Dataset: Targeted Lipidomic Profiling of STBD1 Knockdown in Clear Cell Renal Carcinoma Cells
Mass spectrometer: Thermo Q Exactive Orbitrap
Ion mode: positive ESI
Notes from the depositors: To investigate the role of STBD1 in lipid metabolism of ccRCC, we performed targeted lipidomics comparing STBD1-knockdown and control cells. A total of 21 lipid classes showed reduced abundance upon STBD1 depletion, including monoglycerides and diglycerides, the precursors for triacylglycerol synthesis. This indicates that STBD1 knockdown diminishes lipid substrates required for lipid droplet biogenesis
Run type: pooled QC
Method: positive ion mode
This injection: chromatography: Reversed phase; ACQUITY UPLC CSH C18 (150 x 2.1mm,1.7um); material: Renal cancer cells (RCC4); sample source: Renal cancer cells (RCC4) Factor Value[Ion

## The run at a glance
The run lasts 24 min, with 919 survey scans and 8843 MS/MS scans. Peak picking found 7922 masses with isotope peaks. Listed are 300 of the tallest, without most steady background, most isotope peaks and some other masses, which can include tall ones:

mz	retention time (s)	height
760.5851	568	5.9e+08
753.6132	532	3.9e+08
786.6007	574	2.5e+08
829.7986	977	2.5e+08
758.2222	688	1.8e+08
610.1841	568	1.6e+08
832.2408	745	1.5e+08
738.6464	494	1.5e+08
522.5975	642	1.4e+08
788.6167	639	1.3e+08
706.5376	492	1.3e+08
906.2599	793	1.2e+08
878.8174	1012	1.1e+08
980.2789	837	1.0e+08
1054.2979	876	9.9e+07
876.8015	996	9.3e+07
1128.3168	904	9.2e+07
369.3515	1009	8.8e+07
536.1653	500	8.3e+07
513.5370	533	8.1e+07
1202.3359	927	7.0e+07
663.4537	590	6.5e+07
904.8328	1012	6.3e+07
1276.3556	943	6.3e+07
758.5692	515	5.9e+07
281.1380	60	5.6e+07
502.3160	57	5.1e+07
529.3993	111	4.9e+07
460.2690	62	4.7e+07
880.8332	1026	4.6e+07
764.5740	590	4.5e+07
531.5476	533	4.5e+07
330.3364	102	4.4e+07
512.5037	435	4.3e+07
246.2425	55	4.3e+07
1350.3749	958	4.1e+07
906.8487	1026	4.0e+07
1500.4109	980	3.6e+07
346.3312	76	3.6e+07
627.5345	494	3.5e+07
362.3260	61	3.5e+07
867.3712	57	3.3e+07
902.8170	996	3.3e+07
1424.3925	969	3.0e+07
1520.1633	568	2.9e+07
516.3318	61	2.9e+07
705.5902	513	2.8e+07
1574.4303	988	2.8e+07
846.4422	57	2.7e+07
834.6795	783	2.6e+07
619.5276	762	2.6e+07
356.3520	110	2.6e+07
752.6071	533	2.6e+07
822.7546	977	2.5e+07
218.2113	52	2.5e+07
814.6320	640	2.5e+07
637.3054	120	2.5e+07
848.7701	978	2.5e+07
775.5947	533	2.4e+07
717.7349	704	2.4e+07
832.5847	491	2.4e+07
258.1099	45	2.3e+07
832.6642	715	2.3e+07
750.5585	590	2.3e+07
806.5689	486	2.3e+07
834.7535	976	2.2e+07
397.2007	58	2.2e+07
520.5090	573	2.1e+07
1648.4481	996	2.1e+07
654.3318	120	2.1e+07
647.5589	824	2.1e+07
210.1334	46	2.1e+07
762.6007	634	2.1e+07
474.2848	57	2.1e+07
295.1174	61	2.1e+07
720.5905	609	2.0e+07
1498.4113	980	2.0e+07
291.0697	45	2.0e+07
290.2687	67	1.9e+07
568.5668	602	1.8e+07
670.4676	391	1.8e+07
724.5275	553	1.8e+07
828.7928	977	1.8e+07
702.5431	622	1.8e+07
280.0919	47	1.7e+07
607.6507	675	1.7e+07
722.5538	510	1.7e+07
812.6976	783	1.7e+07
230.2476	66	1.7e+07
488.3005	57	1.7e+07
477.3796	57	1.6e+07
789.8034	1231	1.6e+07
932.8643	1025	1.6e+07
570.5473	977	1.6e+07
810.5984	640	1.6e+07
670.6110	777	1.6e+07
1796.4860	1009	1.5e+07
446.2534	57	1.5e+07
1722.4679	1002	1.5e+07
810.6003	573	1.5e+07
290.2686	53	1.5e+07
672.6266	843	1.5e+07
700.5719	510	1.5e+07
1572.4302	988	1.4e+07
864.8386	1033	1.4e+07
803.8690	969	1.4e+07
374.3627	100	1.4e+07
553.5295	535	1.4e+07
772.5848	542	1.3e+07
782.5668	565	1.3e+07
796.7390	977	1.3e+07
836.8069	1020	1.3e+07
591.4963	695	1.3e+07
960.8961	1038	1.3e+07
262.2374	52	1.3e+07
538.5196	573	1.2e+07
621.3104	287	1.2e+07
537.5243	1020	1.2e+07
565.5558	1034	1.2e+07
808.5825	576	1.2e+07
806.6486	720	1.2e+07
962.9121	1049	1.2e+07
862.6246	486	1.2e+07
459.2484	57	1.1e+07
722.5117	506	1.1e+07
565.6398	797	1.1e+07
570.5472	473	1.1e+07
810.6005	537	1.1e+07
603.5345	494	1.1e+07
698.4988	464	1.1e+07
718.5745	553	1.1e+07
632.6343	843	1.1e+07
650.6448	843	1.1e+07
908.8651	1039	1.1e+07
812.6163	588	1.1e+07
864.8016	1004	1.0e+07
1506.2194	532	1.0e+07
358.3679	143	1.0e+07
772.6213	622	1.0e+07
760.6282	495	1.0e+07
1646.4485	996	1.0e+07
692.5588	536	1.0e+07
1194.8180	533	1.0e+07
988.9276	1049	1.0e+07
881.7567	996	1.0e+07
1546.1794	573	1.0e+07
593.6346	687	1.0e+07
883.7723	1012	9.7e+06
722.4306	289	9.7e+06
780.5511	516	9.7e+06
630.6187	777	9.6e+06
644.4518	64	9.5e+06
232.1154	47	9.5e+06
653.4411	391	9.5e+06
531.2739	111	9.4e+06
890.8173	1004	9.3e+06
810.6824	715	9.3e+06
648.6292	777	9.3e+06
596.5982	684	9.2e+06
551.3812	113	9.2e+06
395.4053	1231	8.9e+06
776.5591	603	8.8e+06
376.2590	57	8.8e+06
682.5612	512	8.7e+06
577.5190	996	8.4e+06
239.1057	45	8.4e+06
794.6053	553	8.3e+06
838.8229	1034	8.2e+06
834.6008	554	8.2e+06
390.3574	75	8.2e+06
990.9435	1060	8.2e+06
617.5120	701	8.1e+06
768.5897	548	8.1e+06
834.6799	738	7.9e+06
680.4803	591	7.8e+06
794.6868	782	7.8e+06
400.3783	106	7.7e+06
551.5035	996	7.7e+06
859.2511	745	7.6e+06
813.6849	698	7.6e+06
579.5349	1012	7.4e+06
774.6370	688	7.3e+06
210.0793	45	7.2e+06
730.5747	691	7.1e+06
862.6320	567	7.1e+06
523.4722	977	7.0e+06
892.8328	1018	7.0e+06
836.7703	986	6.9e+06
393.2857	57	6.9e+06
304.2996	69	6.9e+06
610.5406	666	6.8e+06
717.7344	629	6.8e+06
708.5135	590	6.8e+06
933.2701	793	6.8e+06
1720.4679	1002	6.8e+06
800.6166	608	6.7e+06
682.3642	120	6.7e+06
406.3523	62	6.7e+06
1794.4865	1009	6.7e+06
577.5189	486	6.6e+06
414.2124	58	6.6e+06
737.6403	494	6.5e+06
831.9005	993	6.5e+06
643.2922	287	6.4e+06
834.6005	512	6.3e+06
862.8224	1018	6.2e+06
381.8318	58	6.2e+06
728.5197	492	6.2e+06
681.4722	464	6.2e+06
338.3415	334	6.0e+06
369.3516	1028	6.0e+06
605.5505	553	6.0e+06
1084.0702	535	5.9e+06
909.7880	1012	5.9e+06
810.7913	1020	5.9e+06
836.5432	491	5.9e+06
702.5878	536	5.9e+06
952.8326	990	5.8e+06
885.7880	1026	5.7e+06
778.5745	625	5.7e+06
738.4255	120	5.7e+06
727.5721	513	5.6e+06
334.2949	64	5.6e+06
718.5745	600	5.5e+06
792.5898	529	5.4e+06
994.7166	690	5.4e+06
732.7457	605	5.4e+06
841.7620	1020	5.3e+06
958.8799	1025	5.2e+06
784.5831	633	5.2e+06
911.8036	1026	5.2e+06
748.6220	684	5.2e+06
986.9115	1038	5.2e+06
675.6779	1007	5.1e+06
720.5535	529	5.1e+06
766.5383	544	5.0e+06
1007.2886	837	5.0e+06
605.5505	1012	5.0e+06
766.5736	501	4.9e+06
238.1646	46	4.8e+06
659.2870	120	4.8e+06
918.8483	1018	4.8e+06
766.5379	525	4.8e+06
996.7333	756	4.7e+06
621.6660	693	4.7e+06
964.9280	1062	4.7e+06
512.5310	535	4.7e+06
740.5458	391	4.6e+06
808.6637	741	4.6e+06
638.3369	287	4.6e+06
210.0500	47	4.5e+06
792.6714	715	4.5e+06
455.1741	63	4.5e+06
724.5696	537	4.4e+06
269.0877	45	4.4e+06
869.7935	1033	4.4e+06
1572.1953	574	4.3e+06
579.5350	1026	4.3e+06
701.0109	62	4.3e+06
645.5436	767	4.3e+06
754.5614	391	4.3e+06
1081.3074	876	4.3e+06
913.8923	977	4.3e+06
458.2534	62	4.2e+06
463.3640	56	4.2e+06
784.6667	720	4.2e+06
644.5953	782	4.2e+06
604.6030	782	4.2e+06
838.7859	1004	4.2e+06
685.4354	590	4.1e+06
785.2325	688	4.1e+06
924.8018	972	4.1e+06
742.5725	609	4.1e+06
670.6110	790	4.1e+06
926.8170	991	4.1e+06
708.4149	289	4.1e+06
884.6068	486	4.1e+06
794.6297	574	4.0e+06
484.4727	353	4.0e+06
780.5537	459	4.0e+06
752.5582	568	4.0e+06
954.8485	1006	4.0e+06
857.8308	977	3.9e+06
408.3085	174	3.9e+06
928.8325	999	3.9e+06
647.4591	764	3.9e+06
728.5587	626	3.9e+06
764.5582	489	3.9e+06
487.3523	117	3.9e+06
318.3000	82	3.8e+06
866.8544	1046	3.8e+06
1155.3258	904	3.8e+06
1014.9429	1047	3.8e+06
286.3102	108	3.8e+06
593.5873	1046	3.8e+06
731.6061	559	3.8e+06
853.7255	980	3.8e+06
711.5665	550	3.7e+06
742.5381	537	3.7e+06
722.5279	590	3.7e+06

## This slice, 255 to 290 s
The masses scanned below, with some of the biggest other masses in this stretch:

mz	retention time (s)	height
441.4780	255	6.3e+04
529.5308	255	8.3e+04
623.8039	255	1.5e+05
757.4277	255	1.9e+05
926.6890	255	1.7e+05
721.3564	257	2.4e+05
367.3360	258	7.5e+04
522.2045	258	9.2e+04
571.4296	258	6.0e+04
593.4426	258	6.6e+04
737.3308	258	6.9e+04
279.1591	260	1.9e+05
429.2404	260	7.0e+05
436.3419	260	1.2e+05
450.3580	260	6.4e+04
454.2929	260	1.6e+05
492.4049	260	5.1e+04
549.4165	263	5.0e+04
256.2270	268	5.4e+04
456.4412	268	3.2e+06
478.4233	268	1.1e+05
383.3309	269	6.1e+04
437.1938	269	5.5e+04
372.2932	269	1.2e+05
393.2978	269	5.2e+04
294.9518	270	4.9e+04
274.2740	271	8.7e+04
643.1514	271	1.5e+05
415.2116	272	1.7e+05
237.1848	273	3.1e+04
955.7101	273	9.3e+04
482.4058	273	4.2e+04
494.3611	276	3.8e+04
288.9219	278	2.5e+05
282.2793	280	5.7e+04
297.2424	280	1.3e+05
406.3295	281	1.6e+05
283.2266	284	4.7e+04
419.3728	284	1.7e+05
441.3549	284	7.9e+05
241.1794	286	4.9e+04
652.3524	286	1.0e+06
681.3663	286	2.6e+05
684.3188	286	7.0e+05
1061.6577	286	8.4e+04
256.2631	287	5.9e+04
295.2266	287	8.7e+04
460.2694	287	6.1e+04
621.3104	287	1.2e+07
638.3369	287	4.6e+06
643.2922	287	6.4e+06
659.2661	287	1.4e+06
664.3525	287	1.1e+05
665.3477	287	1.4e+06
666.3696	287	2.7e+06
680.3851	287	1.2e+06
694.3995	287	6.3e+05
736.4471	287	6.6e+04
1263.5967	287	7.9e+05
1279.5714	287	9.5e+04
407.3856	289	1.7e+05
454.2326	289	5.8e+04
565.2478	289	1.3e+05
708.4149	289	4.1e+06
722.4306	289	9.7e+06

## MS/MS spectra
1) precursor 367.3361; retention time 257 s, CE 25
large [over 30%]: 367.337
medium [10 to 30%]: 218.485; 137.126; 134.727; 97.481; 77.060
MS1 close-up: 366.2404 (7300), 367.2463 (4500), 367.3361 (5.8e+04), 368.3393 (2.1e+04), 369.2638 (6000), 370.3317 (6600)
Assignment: Best ion formula, uncertain: C27H43+. This scan alone may not settle the call.

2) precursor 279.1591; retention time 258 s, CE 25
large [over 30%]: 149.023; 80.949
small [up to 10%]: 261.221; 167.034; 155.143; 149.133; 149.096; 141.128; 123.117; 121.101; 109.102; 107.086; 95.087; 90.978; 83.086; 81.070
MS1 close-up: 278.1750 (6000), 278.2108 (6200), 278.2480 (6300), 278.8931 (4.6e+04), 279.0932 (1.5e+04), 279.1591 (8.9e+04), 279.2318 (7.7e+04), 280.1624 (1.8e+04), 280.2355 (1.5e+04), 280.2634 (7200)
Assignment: [M+H]+ of C16H22O4; a weak lead is Dibutyl phthalate, CCCCOC(=O)c1ccccc1C(=O)OCCCC or something close to it. Likely class: Benzene and substituted derivatives. The spectrum may be mixed.
Peaks:
- 81.070: C6H9+
- 83.086: C6H11+
- 95.087: C7H11+
- 107.086: C8H11+
- 109.102: C8H13+
- 121.101: C9H13+
- 123.117: C9H15+
- 141.128: C9H17O+
- 149.023: C8H5O3+
- 167.034: C8H7O4+

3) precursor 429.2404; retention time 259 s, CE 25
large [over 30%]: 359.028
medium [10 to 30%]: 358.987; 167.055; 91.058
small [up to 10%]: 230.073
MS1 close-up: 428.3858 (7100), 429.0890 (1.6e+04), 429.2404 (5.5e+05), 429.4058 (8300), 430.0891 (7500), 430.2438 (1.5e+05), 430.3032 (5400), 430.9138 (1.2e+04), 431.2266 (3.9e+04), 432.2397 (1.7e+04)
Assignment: Likely siloxane background ion. This scan alone may not settle the call.

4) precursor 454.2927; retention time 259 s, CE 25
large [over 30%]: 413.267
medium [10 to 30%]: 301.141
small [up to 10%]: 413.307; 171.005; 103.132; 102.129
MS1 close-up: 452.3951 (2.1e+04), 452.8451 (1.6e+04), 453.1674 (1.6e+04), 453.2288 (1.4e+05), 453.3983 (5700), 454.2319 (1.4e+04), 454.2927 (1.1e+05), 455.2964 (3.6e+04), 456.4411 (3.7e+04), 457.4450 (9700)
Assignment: Best ion formula, uncertain: C21H45NO7P+. This scan alone may not settle the call.

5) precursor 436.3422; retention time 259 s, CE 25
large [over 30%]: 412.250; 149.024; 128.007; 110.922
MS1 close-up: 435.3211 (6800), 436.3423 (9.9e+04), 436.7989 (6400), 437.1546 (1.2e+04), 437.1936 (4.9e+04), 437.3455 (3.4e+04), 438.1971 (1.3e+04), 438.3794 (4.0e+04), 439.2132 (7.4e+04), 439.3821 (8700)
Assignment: Best ion formula, uncertain: C26H46NO4+. Likely class: Benzene and substituted derivatives.
Peaks:
- 149.024: C8H5O3+

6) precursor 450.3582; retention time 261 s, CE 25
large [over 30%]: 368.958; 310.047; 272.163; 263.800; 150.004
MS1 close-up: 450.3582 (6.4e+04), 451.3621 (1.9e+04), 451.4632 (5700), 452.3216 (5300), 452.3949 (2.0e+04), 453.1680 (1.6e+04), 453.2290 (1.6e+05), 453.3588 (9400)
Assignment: Best ion formula, uncertain: C27H48NO4+. Much of the strong signal is not assigned to this ion.

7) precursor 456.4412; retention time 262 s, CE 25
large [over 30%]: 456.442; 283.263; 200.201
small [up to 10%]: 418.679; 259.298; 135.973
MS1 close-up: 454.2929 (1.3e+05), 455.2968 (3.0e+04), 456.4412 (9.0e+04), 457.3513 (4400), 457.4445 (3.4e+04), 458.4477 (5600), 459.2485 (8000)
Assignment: Ion formula C28H58NO3+; adduct and structure open. Likely class: Fatty Acyls.
Peaks:
- 200.201: C12H26NO+
- 283.263: C18H35O2+
- 456.442: C28H58NO3+ (precursor)
Possible structures for C28H57NO3 [M+H]+ (probability):
- 6-(6-hydroxyhexylamino)hexyl 2-hexyldecanoate, CCCCCCCCC(CCCCCC)C(=O)OCCCCCCNCCCCCCO (0.06)
- CCCCCCC(C)(C(=O)OCCCCCCN(CC)CCCCO)C(C)CCCCC (0.05)
- 8-(4-hydroxybutylamino)octyl 2-hexyldecanoate, CCCCCCCCC(CCCCCC)C(=O)OCCCCCCCCNCCCCO (0.04)
- 7-(5-hydroxypentylamino)heptyl 2-hexyldecanoate, CCCCCCCCC(CCCCCC)C(=O)OCCCCCCCNCCCCCO (0.04)
- 6-[ethyl(4-hydroxybutyl)amino]hexyl 2-hexyldecanoate, CCCCCCCCC(CCCCCC)C(=O)OCCCCCCN(CC)CCCCO (0.04)
- something else (0.77)

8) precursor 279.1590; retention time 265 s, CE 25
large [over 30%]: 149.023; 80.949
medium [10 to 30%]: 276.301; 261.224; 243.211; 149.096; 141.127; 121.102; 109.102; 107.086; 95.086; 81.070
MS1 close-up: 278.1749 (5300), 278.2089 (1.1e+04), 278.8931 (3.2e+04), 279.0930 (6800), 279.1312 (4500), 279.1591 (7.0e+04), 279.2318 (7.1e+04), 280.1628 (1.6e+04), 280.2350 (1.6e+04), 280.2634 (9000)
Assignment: Ion formula C16H23O4+; adduct and structure open. Likely class: Benzene and substituted derivatives.
Peaks:
- 81.070: C6H9+
- 95.086: C7H11+
- 107.086: C8H11+
- 109.102: C8H13+
- 121.102: C9H13+
- 141.127: C9H17O+
- 149.023: C8H5O3+
- 149.096: C10H13O+
Possible structures for C16H22O4 [M+H]+ (probability):
- Dibutyl phthalate, CCCCOC(=O)c1ccccc1C(=O)OCCCC (0.13)
- Diisobutyl phthalate, CC(C)COC(=O)c1ccccc1C(=O)OCC(C)C (0.05)
- Octyl hydrogen phthalate, CCCCCCCCOC(=O)c1ccccc1C(=O)O (0.05)
- something else (0.77)

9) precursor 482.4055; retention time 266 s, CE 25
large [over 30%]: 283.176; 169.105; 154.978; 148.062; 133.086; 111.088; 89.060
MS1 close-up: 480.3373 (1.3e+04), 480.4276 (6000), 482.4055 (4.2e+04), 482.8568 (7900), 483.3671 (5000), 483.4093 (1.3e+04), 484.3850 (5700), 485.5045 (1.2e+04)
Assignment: Ion C25H56NO7+, likely [M+NH4]+ of C25H52O7; structure open. Likely class: Organooxygen compounds.
Peaks:
- 283.176: C12H27O7+

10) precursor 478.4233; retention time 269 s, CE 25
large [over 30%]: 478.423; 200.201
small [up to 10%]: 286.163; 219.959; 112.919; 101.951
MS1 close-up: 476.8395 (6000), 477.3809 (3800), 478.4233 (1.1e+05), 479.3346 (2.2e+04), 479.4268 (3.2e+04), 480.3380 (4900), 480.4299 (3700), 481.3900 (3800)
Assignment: Best ion formula, uncertain: C28H57NNaO3+. This ion alone may not settle the call.

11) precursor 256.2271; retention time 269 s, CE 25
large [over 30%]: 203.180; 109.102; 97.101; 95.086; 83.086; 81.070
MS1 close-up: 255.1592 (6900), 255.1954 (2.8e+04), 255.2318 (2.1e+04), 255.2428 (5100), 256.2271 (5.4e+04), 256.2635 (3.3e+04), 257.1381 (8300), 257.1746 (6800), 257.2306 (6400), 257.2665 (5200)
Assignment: Ion formula C15H30NO2+; adduct and structure open.
Peaks:
- 81.070: C6H9+
- 83.086: C6H11+
- 95.086: C7H11+
- 97.101: C7H13+
- 109.102: C8H13+
- 203.180: C15H23+ (loss of 2 H2O + NH3)

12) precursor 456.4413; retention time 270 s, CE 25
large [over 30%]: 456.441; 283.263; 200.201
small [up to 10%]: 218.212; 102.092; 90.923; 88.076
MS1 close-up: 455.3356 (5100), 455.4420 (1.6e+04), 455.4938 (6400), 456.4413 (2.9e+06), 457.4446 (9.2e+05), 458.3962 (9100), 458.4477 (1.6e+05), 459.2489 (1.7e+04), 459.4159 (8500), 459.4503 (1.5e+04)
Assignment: Ion formula C28H58NO3+; adduct and structure open. This scan alone may not settle the call.
Peaks:
- 200.201: C12H26NO+
- 218.212: C12H28NO2+
- 456.441: C28H58NO3+ (precursor)
Possible structures for C28H57NO3 [M+H]+ (probability):
- 6-(6-hydroxyhexylamino)hexyl 2-hexyldecanoate, CCCCCCCCC(CCCCCC)C(=O)OCCCCCCNCCCCCCO (0.05)
- CCCCCCC(C)(C(=O)OCCCCCCN(CC)CCCCO)C(C)CCCCC (0.04)
- 8-(4-hydroxybutylamino)octyl 2-hexyldecanoate, CCCCCCCCC(CCCCCC)C(=O)OCCCCCCCCNCCCCO (0.03)
- 7-(5-hydroxypentylamino)heptyl 2-hexyldecanoate, CCCCCCCCC(CCCCCC)C(=O)OCCCCCCCNCCCCCO (0.03)
- 6-[ethyl(4-hydroxybutyl)amino]hexyl 2-hexyldecanoate, CCCCCCCCC(CCCCCC)C(=O)OCCCCCCN(CC)CCCCO (0.03)
- something else (0.82)

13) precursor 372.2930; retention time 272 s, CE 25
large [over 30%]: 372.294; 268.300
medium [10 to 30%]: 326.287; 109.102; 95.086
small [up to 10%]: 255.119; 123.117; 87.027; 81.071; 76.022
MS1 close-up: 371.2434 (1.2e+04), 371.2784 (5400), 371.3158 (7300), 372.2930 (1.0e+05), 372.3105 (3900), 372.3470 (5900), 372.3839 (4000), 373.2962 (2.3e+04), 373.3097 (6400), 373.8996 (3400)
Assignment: Ion C21H42NO2S+, likely [M+H]+ of C21H41NO2S; structure open. Likely class: Carboxylic acids and derivatives.
Peaks:
- 76.022: C2H6NS+
- 81.071: C6H9+
- 87.027: C4H7S+
- 95.086: C7H11+
- 109.102: C8H13+
- 123.117: C9H15+
- 372.294: C21H42NO2S+ (precursor)
Possible structures for C21H41NO2S [M+H]+ (probability):
- CCCCCCCCCCCCCCCCCC1NC(C(=O)O)CS1 (in silico) (0.22)
- something else (0.78)

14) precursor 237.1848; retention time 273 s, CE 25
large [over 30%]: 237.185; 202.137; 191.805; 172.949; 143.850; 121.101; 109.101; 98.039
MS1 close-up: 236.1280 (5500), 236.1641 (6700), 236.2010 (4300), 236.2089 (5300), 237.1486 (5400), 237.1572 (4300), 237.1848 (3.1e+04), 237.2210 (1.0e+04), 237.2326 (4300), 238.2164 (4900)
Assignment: Best ion formula, uncertain: C15H25O2+.

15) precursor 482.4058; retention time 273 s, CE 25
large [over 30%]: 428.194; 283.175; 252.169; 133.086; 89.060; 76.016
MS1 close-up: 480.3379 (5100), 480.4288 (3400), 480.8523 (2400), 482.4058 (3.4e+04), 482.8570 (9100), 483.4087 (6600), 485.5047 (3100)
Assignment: Ion C25H56NO7+, likely [M+NH4]+ of C25H52O7; structure open. Likely class: Organooxygen compounds.

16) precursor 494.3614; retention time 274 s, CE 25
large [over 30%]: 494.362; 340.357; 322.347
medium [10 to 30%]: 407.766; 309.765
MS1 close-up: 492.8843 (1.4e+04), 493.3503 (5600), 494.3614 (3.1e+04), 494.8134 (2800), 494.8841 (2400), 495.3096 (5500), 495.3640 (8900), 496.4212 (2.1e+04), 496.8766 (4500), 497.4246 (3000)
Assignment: Best ion formula, uncertain: C25H53NO6P+. This scan alone may not settle the call.

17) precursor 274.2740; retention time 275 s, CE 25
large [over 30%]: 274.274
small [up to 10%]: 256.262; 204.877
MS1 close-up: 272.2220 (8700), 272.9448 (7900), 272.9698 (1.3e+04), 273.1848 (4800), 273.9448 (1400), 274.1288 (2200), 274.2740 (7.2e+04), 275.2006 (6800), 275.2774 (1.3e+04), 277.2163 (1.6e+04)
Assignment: Best ion formula, uncertain: C16H36NO2+. This scan alone may not settle the call.

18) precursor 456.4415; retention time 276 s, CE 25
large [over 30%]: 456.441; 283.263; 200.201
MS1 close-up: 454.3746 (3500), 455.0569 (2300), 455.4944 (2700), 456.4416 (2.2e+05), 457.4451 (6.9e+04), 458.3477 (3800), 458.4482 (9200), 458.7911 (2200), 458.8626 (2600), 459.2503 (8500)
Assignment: Ion formula C28H58NO3+; adduct and structure open.
Peaks:
- 200.201: C12H26NO+
- 456.441: C28H58NO3+ (precursor)

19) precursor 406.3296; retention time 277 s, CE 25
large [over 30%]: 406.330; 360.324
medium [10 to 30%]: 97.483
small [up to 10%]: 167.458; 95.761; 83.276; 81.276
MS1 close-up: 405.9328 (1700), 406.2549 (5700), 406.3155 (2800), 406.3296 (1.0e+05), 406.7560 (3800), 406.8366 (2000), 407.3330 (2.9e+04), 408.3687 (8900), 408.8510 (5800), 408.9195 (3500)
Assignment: Best ion formula, uncertain: C23H45NNaO3+. This scan alone may not settle the call.
Peaks:
- 360.324: C22H43NNaO+ (loss of CH2O2)
- 406.330: C23H45NNaO3+ (precursor)
Possible structures for C23H45NO3 [M+Na]+ (probability):
- Serinolamide A, CCCCCCCCCCCCCC=CCCC(=O)N(C)C(CO)COC (0.21)
- 11-(dodecanoylamino)undecanoic acid, CCCCCCCCCCCC(=O)NCCCCCCCCCCC(=O)O (0.03)
- something else (0.76)

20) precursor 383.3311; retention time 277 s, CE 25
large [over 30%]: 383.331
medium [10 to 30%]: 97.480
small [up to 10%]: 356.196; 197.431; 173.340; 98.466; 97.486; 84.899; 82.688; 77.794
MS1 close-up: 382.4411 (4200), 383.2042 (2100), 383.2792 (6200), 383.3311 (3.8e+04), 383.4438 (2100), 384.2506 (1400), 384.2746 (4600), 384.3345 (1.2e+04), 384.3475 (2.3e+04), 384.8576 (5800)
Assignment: Best ion formula, uncertain: C27H43O+. This scan alone may not settle the call.

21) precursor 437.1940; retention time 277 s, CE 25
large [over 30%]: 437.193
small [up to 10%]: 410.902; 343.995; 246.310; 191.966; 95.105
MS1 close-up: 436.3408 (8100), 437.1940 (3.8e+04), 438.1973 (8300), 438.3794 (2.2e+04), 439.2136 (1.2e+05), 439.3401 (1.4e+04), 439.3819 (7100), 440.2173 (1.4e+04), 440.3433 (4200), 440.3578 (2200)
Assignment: Best ion formula, uncertain: C24H30NaO6+. This ion alone may not settle the call.

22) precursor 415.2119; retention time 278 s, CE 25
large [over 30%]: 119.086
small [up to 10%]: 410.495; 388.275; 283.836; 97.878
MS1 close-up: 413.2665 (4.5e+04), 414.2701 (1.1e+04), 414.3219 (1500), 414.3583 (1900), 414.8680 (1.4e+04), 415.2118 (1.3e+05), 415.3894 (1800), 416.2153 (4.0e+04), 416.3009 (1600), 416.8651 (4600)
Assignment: Ion formula C24H31O6+; adduct and structure open.
Peaks:
- 119.086: C9H11+

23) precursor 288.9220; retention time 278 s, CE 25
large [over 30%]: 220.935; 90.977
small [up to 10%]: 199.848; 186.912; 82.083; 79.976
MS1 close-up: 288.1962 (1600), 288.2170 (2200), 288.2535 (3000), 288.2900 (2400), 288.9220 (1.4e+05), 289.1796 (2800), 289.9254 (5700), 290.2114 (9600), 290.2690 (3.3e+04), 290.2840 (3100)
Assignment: Likely inorganic or metal-containing ion.

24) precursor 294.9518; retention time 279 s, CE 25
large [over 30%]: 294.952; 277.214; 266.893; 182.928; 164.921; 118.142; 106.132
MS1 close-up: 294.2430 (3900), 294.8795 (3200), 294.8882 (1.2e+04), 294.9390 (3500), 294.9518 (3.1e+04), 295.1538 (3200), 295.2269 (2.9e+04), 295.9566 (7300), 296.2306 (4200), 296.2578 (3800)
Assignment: Likely inorganic or metal-containing ion. This scan alone may not settle the call. The spectrum may be mixed.

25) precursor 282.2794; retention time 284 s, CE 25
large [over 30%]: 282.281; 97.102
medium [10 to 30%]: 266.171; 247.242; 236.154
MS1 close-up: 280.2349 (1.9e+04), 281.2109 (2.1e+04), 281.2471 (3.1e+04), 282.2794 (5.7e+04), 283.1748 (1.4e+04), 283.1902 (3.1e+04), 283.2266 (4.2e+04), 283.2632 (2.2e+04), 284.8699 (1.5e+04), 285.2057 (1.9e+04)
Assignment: Ion formula C18H36NO+; adduct and structure open.
Peaks:
- 97.102: C7H13+
- 247.242: C18H31+ (loss of H2O + NH3)
- 282.281: C18H36NO+ (precursor)

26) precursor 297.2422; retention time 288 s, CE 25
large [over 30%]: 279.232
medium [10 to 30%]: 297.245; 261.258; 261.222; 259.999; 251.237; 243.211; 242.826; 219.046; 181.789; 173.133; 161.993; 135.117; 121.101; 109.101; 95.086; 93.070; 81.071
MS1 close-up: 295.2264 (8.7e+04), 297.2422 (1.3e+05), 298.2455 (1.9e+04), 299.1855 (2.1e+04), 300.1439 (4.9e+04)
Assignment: Ion formula C18H33O3+; adduct and structure open.
Peaks:
- 81.071: C6H9+
- 93.070: C7H9+
- 95.086: C7H11+
- 109.101: C8H13+
- 121.101: C9H13+
- 135.117: C10H15+
- 261.222: C18H29O+ (loss of 2 H2O)
- 279.232: C18H31O2+ (loss of H2O)
- 297.245: C18H33O3+ (precursor)

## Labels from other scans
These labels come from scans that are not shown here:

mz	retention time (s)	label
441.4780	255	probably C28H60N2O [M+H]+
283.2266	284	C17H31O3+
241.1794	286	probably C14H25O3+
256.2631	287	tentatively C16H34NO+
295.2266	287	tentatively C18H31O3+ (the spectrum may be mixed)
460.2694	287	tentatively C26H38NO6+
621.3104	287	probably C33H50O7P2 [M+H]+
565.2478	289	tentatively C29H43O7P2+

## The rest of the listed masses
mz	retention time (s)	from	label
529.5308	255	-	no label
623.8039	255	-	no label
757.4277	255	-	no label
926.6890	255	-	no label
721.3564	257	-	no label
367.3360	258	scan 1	tentatively C27H43+
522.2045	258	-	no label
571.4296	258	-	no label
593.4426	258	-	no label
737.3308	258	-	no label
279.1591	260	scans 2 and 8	tentatively Dibutyl phthalate or an isomer, C16H22O4 [M+H]+ (the spectrum may be mixed), usually a lab contaminant
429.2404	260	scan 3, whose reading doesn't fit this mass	no label
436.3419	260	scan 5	tentatively C26H46NO4+
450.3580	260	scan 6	tentatively C27H48NO4+ (the spectrum may be mixed)
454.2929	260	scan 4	tentatively C21H45NO7P+
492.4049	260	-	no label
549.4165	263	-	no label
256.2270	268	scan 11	C15H30NO2+
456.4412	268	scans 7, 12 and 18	C28H58NO3+
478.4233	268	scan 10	tentatively C28H57NNaO3+
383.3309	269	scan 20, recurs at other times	tentatively C27H43O+ (perhaps background, or a peak's tail)
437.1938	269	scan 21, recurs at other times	tentatively C24H30NaO6+ (perhaps background, or a peak's tail)
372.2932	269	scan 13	probably C21H41NO2S [M+H]+
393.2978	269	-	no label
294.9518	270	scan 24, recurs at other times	probably an inorganic or metal-containing ion (perhaps background, or a peak's tail)
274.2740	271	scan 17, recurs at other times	tentatively C16H36NO2+ (perhaps background, or a peak's tail)
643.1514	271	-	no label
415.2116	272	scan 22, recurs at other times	C24H31O6+ (perhaps background, or a peak's tail)
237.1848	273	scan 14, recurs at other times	tentatively C15H25O2+ (perhaps background, or a peak's tail)
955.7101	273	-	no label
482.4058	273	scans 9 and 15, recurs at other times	probably C25H52O7 [M+NH4]+ (perhaps background, or a peak's tail)
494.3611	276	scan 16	tentatively C25H53NO6P+
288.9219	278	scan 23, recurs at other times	probably an inorganic or metal-containing ion (perhaps background, or a peak's tail)
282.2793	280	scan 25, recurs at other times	C18H36NO+ (perhaps background, or a peak's tail)
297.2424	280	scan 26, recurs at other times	C18H33O3+ (perhaps background, or a peak's tail)
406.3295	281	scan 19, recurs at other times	tentatively C23H45NNaO3+ (perhaps background, or a peak's tail)
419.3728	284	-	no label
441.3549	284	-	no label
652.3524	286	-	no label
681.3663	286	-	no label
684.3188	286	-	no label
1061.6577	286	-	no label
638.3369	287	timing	probably [M+NH4]+ of the molecule that gives 621.3104 (C33H50O7P2)
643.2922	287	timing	probably [M+Na]+ of the molecule that gives 621.3104 (C33H50O7P2)
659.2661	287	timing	probably [M+K]+ of the molecule that gives 621.3104 (C33H50O7P2)
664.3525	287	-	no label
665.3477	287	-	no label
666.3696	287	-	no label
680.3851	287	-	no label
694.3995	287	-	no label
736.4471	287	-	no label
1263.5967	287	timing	probably [2M+Na]+ of the molecule that gives 621.3104 (C33H50O7P2)
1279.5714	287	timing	probably [2M+K]+ of the molecule that gives 621.3104 (C33H50O7P2)
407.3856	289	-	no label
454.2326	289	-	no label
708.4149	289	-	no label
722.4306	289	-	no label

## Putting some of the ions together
- At 287 s, 6 masses probably come from one molecule, C33H50O7P2: 621.3104 [M+H]+, 643.2922 [M+Na]+, 638.3369 [M+NH4]+, 659.2661 [M+K]+, 1263.5967 [2M+Na]+ and 1279.5714 [2M+K]+.